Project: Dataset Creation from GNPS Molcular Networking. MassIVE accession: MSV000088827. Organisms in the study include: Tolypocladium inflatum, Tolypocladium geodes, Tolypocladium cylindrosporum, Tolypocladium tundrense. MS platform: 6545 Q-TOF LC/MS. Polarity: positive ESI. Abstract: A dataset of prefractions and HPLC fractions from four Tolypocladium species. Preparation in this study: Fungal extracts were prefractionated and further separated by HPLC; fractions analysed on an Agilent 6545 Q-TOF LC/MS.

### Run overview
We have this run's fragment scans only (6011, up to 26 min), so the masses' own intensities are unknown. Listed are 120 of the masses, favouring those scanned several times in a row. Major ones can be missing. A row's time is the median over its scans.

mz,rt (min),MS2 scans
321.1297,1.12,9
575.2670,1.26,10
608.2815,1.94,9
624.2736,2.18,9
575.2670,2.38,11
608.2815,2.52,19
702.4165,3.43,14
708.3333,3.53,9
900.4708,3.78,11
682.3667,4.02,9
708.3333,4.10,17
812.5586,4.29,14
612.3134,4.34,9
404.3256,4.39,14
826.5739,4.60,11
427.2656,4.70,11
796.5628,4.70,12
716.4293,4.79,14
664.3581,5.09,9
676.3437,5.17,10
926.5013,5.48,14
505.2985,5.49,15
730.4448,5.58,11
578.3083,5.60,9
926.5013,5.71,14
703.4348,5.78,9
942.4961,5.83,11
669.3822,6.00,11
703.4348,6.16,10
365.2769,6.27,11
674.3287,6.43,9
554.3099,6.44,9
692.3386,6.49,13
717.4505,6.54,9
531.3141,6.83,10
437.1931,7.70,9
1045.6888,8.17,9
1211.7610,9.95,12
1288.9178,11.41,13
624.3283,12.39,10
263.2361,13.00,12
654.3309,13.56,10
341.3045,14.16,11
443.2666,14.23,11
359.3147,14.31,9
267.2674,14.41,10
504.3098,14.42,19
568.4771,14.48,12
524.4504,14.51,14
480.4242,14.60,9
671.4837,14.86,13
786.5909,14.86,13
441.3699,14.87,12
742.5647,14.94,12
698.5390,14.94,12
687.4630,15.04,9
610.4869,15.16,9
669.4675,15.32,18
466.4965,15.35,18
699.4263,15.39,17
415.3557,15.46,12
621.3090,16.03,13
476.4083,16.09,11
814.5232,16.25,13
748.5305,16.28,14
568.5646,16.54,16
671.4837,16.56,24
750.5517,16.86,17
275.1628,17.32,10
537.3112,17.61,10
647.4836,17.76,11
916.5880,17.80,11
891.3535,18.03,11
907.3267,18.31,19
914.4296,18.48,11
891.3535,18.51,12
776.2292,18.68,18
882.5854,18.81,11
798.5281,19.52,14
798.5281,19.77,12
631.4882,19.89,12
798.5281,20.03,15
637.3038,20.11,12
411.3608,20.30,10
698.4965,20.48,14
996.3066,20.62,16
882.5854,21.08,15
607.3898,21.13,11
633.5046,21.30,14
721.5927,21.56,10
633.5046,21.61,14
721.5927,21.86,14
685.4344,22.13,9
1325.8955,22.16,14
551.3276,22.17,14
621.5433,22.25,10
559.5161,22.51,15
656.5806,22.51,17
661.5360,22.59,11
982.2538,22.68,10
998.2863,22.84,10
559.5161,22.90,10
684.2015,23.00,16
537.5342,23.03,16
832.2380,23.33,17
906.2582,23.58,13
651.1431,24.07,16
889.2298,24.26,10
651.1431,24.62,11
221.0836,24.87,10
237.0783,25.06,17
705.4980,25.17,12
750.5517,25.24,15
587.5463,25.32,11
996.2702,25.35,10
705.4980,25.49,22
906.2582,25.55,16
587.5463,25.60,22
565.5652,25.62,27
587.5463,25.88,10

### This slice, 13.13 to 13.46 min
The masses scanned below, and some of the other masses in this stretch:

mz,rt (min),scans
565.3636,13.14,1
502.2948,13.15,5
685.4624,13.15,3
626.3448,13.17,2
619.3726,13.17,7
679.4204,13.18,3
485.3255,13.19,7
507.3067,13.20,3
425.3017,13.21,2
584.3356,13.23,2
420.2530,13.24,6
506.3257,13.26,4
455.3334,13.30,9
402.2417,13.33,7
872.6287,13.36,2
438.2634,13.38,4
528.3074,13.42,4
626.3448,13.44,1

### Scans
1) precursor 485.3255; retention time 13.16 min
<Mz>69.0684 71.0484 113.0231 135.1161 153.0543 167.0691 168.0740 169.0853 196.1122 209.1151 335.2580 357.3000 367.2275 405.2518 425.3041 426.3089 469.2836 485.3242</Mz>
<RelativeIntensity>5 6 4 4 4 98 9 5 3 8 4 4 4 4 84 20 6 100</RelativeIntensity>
Likely Nalanthalide, C=C1CCC2C(C)(CCC=C(C)C)C(OC(C)=O)CCC2(C)C1Cc1c(OC)oc(C)c(C)c1=O (C30H44O5, [M+H]+). Estimated probability 0.76. Class: Prenol lipids.
Chance of each structure for C30H44O5 [M+H]+: Nalanthalide, C=C1CCC2C(C)(CCC=C(C)C)C(OC(C)=O)CCC2(C)C1Cc1c(OC)oc(C)c(C)c1=O 76% | something else 24%
Assigned peaks: 485.3242: precursor | 425.3041: C28H41O3+ (loss of C2H4O2) | 367.2275: C24H31O3+ | 169.0853: C9H13O3+ (*Cc1c(OC)oc(C)c(C)c1=O) | 167.0691: C9H11O3+ (*Cc1c(OC)oc(C)c(C)c1=O) | 153.0543: C8H9O3+ (*c1c(OC)oc(C)c(C)c1=O) | 135.1161: C10H15+ | 113.0231: C5H5O3+ | 71.0484: C4H7O+

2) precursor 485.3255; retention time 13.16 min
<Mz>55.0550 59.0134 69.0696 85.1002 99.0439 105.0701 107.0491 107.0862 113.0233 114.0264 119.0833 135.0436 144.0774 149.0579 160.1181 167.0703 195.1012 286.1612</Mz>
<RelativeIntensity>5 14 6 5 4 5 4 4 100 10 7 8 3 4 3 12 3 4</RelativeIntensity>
Likely Nalanthalide, C=C1CCC2C(C)(CCC=C(C)C)C(OC(C)=O)CCC2(C)C1Cc1c(OC)oc(C)c(C)c1=O (C30H44O5, [M+H]+). Estimated probability 0.83.
Chance of each structure for C30H44O5 [M+H]+: Nalanthalide, C=C1CCC2C(C)(CCC=C(C)C)C(OC(C)=O)CCC2(C)C1Cc1c(OC)oc(C)c(C)c1=O 83% | something else 17%
Assigned peaks: 167.0703: C9H11O3+ (*Cc1c(OC)oc(C)c(C)c1=O) | 135.0436: C8H7O2+ | 113.0233: C5H5O3+ | 105.0701: C8H9+ | 99.0439: C5H7O2+ | 85.1002: C6H13+ (*CCC=C(C)C) | 69.0696: C5H9+ (*CC=C(C)C) | 59.0134: C2H3O2+ | 55.0550: C4H7+ (*C=C(C)C)

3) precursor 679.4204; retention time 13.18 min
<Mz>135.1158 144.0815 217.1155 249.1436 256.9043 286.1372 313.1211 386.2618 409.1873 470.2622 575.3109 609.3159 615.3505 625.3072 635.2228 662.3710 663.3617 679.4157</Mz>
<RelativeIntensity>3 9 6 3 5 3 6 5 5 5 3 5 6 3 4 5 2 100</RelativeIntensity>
Ion formula probably C39H60NaO8+. Another ion of the same compound would help confirm this.

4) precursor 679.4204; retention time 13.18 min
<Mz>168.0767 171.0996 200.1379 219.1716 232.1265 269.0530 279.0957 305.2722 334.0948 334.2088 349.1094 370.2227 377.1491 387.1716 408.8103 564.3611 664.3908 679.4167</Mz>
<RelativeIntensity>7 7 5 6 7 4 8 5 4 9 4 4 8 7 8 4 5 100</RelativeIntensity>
Ion formula probably C39H60NaO8+. Another ion of the same compound would help confirm this.

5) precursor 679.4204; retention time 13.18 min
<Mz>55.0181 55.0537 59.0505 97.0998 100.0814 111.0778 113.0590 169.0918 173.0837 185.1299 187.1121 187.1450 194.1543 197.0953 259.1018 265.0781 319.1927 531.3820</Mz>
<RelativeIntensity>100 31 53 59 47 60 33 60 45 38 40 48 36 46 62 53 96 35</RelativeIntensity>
Ion formula probably C39H60NaO8+. Another ion of the same compound would help confirm this.

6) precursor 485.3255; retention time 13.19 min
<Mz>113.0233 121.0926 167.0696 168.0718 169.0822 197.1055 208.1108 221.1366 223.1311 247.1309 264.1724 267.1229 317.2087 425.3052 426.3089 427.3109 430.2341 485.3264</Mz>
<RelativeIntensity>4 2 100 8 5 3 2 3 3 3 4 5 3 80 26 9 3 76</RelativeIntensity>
Likely Nalanthalide, C=C1CCC2C(C)(CCC=C(C)C)C(OC(C)=O)CCC2(C)C1Cc1c(OC)oc(C)c(C)c1=O (C30H44O5, [M+H]+). Estimated probability 0.77. Class: Prenol lipids.
Chance of each structure for C30H44O5 [M+H]+: Nalanthalide, C=C1CCC2C(C)(CCC=C(C)C)C(OC(C)=O)CCC2(C)C1Cc1c(OC)oc(C)c(C)c1=O 77% | something else 23%
Assigned peaks: 485.3264: precursor | 425.3052: C28H41O3+ (loss of C2H4O2) | 267.1229: C14H19O5+ | 167.0696: C9H11O3+ (*Cc1c(OC)oc(C)c(C)c1=O) | 113.0233: C5H5O3+

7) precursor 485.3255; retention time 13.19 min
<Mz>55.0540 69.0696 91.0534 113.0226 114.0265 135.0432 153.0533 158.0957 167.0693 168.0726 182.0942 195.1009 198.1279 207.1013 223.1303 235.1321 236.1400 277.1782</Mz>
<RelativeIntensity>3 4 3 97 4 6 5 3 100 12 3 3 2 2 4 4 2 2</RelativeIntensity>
Likely Nalanthalide, C=C1CCC2C(C)(CCC=C(C)C)C(OC(C)=O)CCC2(C)C1Cc1c(OC)oc(C)c(C)c1=O (C30H44O5, [M+H]+). Estimated probability 0.78. Class: Prenol lipids.
Chance of each structure for C30H44O5 [M+H]+: Nalanthalide, C=C1CCC2C(C)(CCC=C(C)C)C(OC(C)=O)CCC2(C)C1Cc1c(OC)oc(C)c(C)c1=O 78% | something else 22%
Assigned peaks: 167.0693: C9H11O3+ (*Cc1c(OC)oc(C)c(C)c1=O) | 135.0432: C8H7O2+ | 113.0226: C5H5O3+ | 69.0696: C5H9+ (*CC=C(C)C)

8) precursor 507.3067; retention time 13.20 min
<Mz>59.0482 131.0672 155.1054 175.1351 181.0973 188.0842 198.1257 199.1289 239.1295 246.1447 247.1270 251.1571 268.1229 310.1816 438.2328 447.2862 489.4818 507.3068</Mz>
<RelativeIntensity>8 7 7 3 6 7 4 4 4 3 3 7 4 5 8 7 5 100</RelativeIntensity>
Elutes with scan 1, and the two masses fit one molecule, C30H44O5, as [M+H]+ there and [M+Na]+ here. The ion is then C30H44NaO5+.

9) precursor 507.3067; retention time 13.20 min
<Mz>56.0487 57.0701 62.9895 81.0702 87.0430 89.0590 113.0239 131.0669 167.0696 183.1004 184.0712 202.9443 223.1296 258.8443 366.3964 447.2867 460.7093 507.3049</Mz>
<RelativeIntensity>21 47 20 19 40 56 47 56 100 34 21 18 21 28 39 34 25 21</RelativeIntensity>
Appears at about the same time as scan 1, and together they fit one molecule, C30H44O5, as [M+H]+ there and [M+Na]+ here. The ion is then C30H44NaO5+.
Chance of each structure for C30H44O5 [M+Na]+: Nalanthalide, C=C1CCC2C(C)(CCC=C(C)C)C(OC(C)=O)CCC2(C)C1Cc1c(OC)oc(C)c(C)c1=O 46% | something else 54%
Assigned peaks: 507.3049: precursor | 447.2867: C28H40NaO3+ (loss of C2H4O2) | 223.1296: C11H20NaO3+ | 183.1004: C10H15O3+ | 167.0696: C9H11O3+ | 113.0239: C5H5O3+ | 87.0430: C4H7O2+ | 81.0702: C6H9+ | 57.0701: C4H9+

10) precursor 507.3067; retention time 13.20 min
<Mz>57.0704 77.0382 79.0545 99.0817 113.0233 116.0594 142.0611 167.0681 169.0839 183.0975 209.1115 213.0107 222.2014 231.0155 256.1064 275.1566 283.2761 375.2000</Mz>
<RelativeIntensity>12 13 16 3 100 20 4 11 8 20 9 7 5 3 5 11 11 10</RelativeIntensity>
Appears at about the same time as scan 1, and the two masses fit one molecule, C30H44O5, as [M+H]+ there and [M+Na]+ here. So this ion is probably C30H44NaO5+.
Assigned peaks: 169.0839: C7H14NaO3+ | 167.0681: C7H12NaO3+ | 113.0233: C5H5O3+ | 79.0545: C6H7+ | 77.0382: C6H5+ | 57.0704: C4H9+

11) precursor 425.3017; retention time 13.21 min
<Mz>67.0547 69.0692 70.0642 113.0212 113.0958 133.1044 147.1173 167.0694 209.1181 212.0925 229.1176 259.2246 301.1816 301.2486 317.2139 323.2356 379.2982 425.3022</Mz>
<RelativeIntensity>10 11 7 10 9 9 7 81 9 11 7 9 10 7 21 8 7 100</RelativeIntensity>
Ion formula C28H41O3+; adduct and structure open. Possibly formed in the source. Estimated probability 0.90.
Assigned peaks: 425.3022: precursor | 379.2982: C27H39O+ (loss of CH2O2) | 323.2356: C23H31O+ | 209.1181: C12H17O3+ | 167.0694: C9H11O3+ | 147.1173: C11H15+ | 113.0958: C7H13O+ | 69.0692: C5H9+ | 67.0547: C5H7+

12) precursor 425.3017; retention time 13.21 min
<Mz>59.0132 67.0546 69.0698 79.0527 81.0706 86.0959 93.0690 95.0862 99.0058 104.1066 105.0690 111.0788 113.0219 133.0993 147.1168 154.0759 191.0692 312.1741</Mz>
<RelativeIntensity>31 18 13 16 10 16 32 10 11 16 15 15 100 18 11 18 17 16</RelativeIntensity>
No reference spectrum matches. Formula: undetermined. Fragments with one fitting formula: 147.1168 C11H15+, 105.0690 C8H9+, 104.1066 C5H14NO+, 95.0862 C7H11+, 93.0690 C7H9+, 86.0959 C5H12N+, 81.0706 C6H9+, 69.0698 C5H9+, 67.0546 C5H7+, 59.0132 C2H3O2+. Often a marker: 104.1066 (choline), 86.0959 (leucine or isoleucine immonium); isomers are possible.

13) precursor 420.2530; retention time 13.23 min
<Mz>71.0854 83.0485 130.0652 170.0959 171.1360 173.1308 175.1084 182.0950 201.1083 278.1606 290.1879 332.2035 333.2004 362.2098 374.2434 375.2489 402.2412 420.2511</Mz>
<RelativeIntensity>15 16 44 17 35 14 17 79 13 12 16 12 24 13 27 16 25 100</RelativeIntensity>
Ion formula probably C27H34NO3+. Estimated probability 0.78.
Chance of each structure: 13-Desoxypaxilline, CC(C)(O)C1OC2CCC3(C)C(CCC4Cc5c([nH]c6ccccc56)C43C)C2=CC1=O as [M+H]+ 18% | Paxillinol, CC(C)(O)C1OC2CCC3(C)C(O)(CCC4Cc5c([nH]c6ccccc56)C43C)C2=CC1O as [M+H-H2O]+ 8% | C=C(C)C1OC2CCC3(C)C(O)(CCC4Cc5c([nH]c6ccccc56)C43C)C2=CC1O as [M+H]+ 7% | something else 67%
Assigned peaks: 420.2511: precursor | 402.2412: C27H32NO2+ (loss of H2O) | 362.2098: C24H28NO2+ (loss of C3H6O) | 290.1879: C18H26O3+• | 182.0950: C13H12N+ | 170.0959: C12H12N+ | 130.0652: C9H8N+ | 83.0485: C5H7O+ | 71.0854: C5H11+

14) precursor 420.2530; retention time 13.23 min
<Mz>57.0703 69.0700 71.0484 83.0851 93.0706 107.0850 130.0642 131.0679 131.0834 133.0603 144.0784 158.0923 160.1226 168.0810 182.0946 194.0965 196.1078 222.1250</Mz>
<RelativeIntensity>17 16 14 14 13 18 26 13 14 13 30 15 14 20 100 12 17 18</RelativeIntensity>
Ion formula probably C27H34NO3+. Estimated probability 0.57.
Chance of each structure: Paxillinol, CC(C)(O)C1OC2CCC3(C)C(O)(CCC4Cc5c([nH]c6ccccc56)C43C)C2=CC1O as [M+H-H2O]+ 10% | C=C(C)C1OC2CCC3(C)C(O)(CCC4Cc5c([nH]c6ccccc56)C43C)C2=CC1O as [M+H]+ 5% | something else 85%
Assigned peaks: 222.1250: C13H18O3+• | 194.0965: C14H12N+ | 182.0946: C10H14O3+• | 168.0810: C12H10N+ | 130.0642: C9H8N+ | 107.0850: C8H11+ | 93.0706: C7H9+ | 83.0851: C6H11+ | 71.0484: C4H7O+ | 69.0700: C5H9+ | 57.0703: C4H9+

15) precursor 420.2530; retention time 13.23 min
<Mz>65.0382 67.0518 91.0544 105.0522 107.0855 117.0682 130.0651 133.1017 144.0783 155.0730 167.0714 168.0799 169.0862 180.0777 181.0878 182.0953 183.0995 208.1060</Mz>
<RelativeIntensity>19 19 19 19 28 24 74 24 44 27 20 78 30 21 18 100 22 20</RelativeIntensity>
Ion formula probably C27H34NO3+. Estimated probability 0.54. Class: Naphthopyrans.
Chance of each structure for C27H33NO3 [M+H]+: C=C(C)C1OC2CCC3(C)C(O)(CCC4Cc5c([nH]c6ccccc56)C43C)C2=CC1O 9% | 13-Desoxypaxilline, CC(C)(O)C1OC2CCC3(C)C(CCC4Cc5c([nH]c6ccccc56)C43C)C2=CC1=O 8% | something else 83%
Assigned peaks: 182.0953: C13H12N+ | 181.0878: C13H11N+• | 180.0777: C10H12O3+• | 168.0799: C12H10N+ | 155.0730: C11H9N+• | 133.1017: C10H13+ | 130.0651: C9H8N+ | 107.0855: C8H11+ | 91.0544: C7H7+ | 65.0382: C5H5+

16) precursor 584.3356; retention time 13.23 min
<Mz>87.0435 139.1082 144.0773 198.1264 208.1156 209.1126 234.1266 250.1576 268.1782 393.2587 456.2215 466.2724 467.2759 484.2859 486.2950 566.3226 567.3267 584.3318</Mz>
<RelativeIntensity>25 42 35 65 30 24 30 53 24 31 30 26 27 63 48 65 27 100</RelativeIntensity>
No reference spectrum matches. Ranked ion formulas (unconfirmed): C29H50N3O7S+ 0.31. Neutral losses: H2O to 566.3226. Fragments with one fitting formula: 87.0435 C4H7O2+.

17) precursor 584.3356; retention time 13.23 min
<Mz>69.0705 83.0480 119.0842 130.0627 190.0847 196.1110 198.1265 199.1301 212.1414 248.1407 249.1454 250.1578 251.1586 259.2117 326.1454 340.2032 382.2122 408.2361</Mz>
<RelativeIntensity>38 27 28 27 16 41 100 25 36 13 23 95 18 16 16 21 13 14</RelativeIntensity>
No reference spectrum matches. Formula: undetermined. Fragments with one fitting formula: 69.0705 C5H9+.

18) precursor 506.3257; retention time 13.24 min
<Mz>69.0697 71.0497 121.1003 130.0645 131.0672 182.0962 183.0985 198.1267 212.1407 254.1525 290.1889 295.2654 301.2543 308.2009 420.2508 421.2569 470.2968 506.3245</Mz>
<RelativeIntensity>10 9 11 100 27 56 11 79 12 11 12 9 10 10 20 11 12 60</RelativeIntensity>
Ion formula probably C32H44NO4+. Estimated probability 0.82.
Chance of each structure for C32H43NO4 [M+H]+: CC(C)=CCOC(C)(C)C1OC2CCC3(C)C(CCC4Cc5c([nH]c6ccccc56)C43C)C23OC3C1O 18% | Fusaindoterpene B, CC(=O)OCC(=O)OC1CCC2(C)C(CCC3Cc4c([nH]c5ccccc45)C32C)C1(C)CCC=C(C)C 10% | something else 72%
Assigned peaks: 506.3245: precursor | 420.2508: C27H34NO3+ (loss of C5H10O) | 308.2009: C21H26NO+ | 290.1889: C21H24N+ | 254.1525: C17H20NO+ | 198.1267: C14H16N+ | 182.0962: C13H12N+ | 130.0645: C9H8N+ | 121.1003: C9H13+ | 71.0497: C4H7O+ | 69.0697: C5H9+

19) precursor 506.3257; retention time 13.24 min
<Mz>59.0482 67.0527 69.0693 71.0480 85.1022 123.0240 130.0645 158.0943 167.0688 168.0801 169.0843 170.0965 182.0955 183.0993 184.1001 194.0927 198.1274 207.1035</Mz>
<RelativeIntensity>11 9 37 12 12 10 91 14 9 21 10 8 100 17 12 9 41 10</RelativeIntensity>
Likely formula C32H43NO4 ([M+H]+, ion C32H44NO4+). Estimated probability 0.92.
Assigned peaks: 198.1274: C14H16N+ | 182.0955: C13H12N+ | 170.0965: C12H12N+ | 168.0801: C12H10N+ | 130.0645: C9H8N+ | 69.0693: C5H9+ | 59.0482: C3H7O+

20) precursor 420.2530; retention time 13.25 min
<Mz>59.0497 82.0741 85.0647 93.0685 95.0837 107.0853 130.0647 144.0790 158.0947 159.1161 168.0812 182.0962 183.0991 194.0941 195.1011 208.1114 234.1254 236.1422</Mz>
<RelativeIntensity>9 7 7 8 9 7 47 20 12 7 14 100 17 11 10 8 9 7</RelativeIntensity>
Ion formula probably C27H34NO3+. Estimated probability 0.53.
Chance of each structure: 13-Desoxypaxilline, CC(C)(O)C1OC2CCC3(C)C(CCC4Cc5c([nH]c6ccccc56)C43C)C2=CC1=O as [M+H]+ 10% | C=C(C)C1OC2CCC3(C)C(O)(CCC4Cc5c([nH]c6ccccc56)C43C)C2=CC1O as [M+H]+ 10% | Paxillinol, CC(C)(O)C1OC2CCC3(C)C(O)(CCC4Cc5c([nH]c6ccccc56)C43C)C2=CC1O as [M+H-H2O]+ 7% | something else 73%
Assigned peaks: 236.1422: C17H18N+ | 208.1114: C15H14N+ | 195.1011: C11H15O3+ | 194.0941: C11H14O3+• | 182.0962: C13H12N+ | 168.0812: C12H10N+ | 159.1161: C12H15+ | 130.0647: C9H8N+ | 107.0853: C8H11+ | 85.0647: C5H9O+ | 59.0497: C3H7O+

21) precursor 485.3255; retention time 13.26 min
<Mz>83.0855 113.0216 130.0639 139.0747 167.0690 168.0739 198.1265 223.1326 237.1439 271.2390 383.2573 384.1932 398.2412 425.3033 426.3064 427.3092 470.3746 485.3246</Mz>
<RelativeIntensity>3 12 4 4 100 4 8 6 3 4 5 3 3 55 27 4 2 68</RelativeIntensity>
Likely Nalanthalide, C=C1CCC2C(C)(CCC=C(C)C)C(OC(C)=O)CCC2(C)C1Cc1c(OC)oc(C)c(C)c1=O (C30H44O5, [M+H]+). Estimated probability 0.77. Class: Prenol lipids.
Chance of each structure for C30H44O5 [M+H]+: Nalanthalide, C=C1CCC2C(C)(CCC=C(C)C)C(OC(C)=O)CCC2(C)C1Cc1c(OC)oc(C)c(C)c1=O 77% | something else 23%
Assigned peaks: 485.3246: precursor | 425.3033: C28H41O3+ (loss of C2H4O2) | 383.2573: C25H35O3+ | 223.1326: C13H19O3+ | 167.0690: C9H11O3+ (*Cc1c(OC)oc(C)c(C)c1=O) | 139.0747: C8H11O2+

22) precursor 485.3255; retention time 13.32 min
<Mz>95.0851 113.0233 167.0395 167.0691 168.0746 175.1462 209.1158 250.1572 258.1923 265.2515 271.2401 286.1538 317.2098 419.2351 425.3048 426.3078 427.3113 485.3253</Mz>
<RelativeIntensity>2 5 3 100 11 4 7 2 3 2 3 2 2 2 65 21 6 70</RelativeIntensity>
Likely Nalanthalide, C=C1CCC2C(C)(CCC=C(C)C)C(OC(C)=O)CCC2(C)C1Cc1c(OC)oc(C)c(C)c1=O (C30H44O5, [M+H]+). Estimated probability 0.77. Class: Prenol lipids.
Chance of each structure for C30H44O5 [M+H]+: Nalanthalide, C=C1CCC2C(C)(CCC=C(C)C)C(OC(C)=O)CCC2(C)C1Cc1c(OC)oc(C)c(C)c1=O 77% | something else 23%
Assigned peaks: 485.3253: precursor | 425.3048: C28H41O3+ (loss of C2H4O2) | 209.1158: C12H17O3+ | 167.0691: C9H11O3+ (*Cc1c(OC)oc(C)c(C)c1=O) | 113.0233: C5H5O3+

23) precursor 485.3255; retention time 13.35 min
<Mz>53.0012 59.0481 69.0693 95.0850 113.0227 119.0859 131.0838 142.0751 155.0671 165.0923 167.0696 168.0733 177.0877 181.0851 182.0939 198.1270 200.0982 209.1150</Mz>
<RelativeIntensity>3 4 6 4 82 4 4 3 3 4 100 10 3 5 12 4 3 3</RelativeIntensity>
Likely Nalanthalide, C=C1CCC2C(C)(CCC=C(C)C)C(OC(C)=O)CCC2(C)C1Cc1c(OC)oc(C)c(C)c1=O (C30H44O5, [M+H]+). Estimated probability 0.77. Class: Prenol lipids.
Chance of each structure for C30H44O5 [M+H]+: Nalanthalide, C=C1CCC2C(C)(CCC=C(C)C)C(OC(C)=O)CCC2(C)C1Cc1c(OC)oc(C)c(C)c1=O 77% | something else 23%
Assigned peaks: 182.0939: C10H14O3+• | 181.0851: C10H13O3+ | 167.0696: C9H11O3+ (*Cc1c(OC)oc(C)c(C)c1=O) | 119.0859: C9H11+ | 113.0227: C5H5O3+ | 95.0850: C7H11+ | 69.0693: C5H9+ (*CC=C(C)C)

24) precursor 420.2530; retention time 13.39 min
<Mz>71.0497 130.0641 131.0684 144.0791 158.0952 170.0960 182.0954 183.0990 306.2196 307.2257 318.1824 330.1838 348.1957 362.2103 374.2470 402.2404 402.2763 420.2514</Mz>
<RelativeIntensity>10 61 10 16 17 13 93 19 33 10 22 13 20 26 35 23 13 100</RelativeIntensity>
Ion formula C27H34NO3+; adduct and structure open. Estimated probability 0.92.
Chance of each structure: 13-Desoxypaxilline, CC(C)(O)C1OC2CCC3(C)C(CCC4Cc5c([nH]c6ccccc56)C43C)C2=CC1=O as [M+H]+ 15% | Paxillinol, CC(C)(O)C1OC2CCC3(C)C(O)(CCC4Cc5c([nH]c6ccccc56)C43C)C2=CC1O as [M+H-H2O]+ 10% | C=C(C)C1OC2CCC3(C)C(O)(CCC4Cc5c([nH]c6ccccc56)C43C)C2=CC1O as [M+H]+ 7% | something else 68%
Assigned peaks: 420.2514: precursor | 402.2404: C27H32NO2+ (loss of H2O) | 374.2470: C26H32NO+ (loss of CH2O2) | 362.2103: C24H28NO2+ (loss of C3H6O) | 348.1957: C23H26NO2+ (loss of C4H8O) | 330.1838: C23H24NO+ (loss of C4H10O2) | 306.2196: C22H28N+ | 182.0954: C13H12N+ | 170.0960: C12H12N+ | 130.0641: C9H8N+ | 71.0497: C4H7O+

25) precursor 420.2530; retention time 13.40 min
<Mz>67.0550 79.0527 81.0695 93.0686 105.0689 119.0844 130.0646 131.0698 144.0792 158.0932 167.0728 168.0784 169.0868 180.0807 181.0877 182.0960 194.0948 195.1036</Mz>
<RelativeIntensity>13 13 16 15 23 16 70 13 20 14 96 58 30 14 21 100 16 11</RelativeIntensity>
Ion formula probably C27H34NO3+. Estimated probability 0.57.
Chance of each structure for C27H33NO3 [M+H]+: C=C(C)C1OC2CCC3(C)C(O)(CCC4Cc5c([nH]c6ccccc56)C43C)C2=CC1O 18% | 13-Desoxypaxilline, CC(C)(O)C1OC2CCC3(C)C(CCC4Cc5c([nH]c6ccccc56)C43C)C2=CC1=O 8% | Penijanthine A, C=C(C)C1OC2CCC3(C)C(O)(CCC4c5c([nH]c6ccccc56)CC43C)C2=CC1O 4% | something else 70%
Assigned peaks: 195.1036: C14H13N+• | 182.0960: C13H12N+ | 181.0877: C13H11N+• | 180.0807: C13H10N+ | 169.0868: C9H13O3+ | 168.0784: C9H12O3+• | 167.0728: C12H9N+• | 130.0646: C9H8N+ | 119.0844: C9H11+ | 105.0689: C8H9+ | 81.0695: C6H9+ | 67.0550: C5H7+

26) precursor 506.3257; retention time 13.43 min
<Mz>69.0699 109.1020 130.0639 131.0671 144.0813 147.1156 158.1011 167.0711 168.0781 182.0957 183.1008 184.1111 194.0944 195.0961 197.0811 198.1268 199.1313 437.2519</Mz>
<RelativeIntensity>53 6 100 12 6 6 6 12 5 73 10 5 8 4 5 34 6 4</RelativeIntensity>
Likely formula C32H43NO4 ([M+H]+, ion C32H44NO4+). Estimated probability 0.71.
Chance of each structure for C32H43NO4 [M+H]+: CC(C)=CCOC(C)(C)C1OC2CCC3(C)C(CCC4Cc5c([nH]c6ccccc56)C43C)C23OC3C1O 16% | Fusaindoterpene B, CC(=O)OCC(=O)OC1CCC2(C)C(CCC3Cc4c([nH]c5ccccc45)C32C)C1(C)CCC=C(C)C 7% | something else 77%
Assigned peaks: 198.1268: C14H16N+ | 197.0811: C10H13O4+ | 184.1111: C13H14N+ | 182.0957: C13H12N+ | 167.0711: C9H11O3+ | 144.0813: C10H10N+ | 109.1020: C8H13+ | 69.0699: C5H9+

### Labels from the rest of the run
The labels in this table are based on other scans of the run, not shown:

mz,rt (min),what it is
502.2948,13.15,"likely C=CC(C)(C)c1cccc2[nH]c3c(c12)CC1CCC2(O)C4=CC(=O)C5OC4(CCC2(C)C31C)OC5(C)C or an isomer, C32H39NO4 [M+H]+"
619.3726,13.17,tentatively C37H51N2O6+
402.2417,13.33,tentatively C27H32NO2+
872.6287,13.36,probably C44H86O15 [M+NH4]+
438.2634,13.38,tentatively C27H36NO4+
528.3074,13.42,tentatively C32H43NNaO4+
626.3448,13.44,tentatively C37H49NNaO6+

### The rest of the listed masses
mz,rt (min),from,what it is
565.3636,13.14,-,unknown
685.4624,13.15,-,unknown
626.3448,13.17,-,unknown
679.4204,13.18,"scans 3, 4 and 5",tentatively C39H60NaO8+
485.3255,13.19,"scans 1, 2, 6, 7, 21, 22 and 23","likely Nalanthalide, C30H44O5 [M+H]+"
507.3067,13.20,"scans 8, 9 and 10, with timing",probably [M+Na]+ of the molecule that gives 485.3255 (likely Nalanthalide)
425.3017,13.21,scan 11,probably C28H41O3+
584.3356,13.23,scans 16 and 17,unknown
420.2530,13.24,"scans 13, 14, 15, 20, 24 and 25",tentatively C27H34NO3+
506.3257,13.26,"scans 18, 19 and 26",probably C32H43NO4 [M+H]+
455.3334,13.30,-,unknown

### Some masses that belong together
- At 13.19 min, 2 masses probably come from one molecule, likely Nalanthalide (C30H44O5): 485.3255 [M+H]+ and 507.3067 [M+Na]+.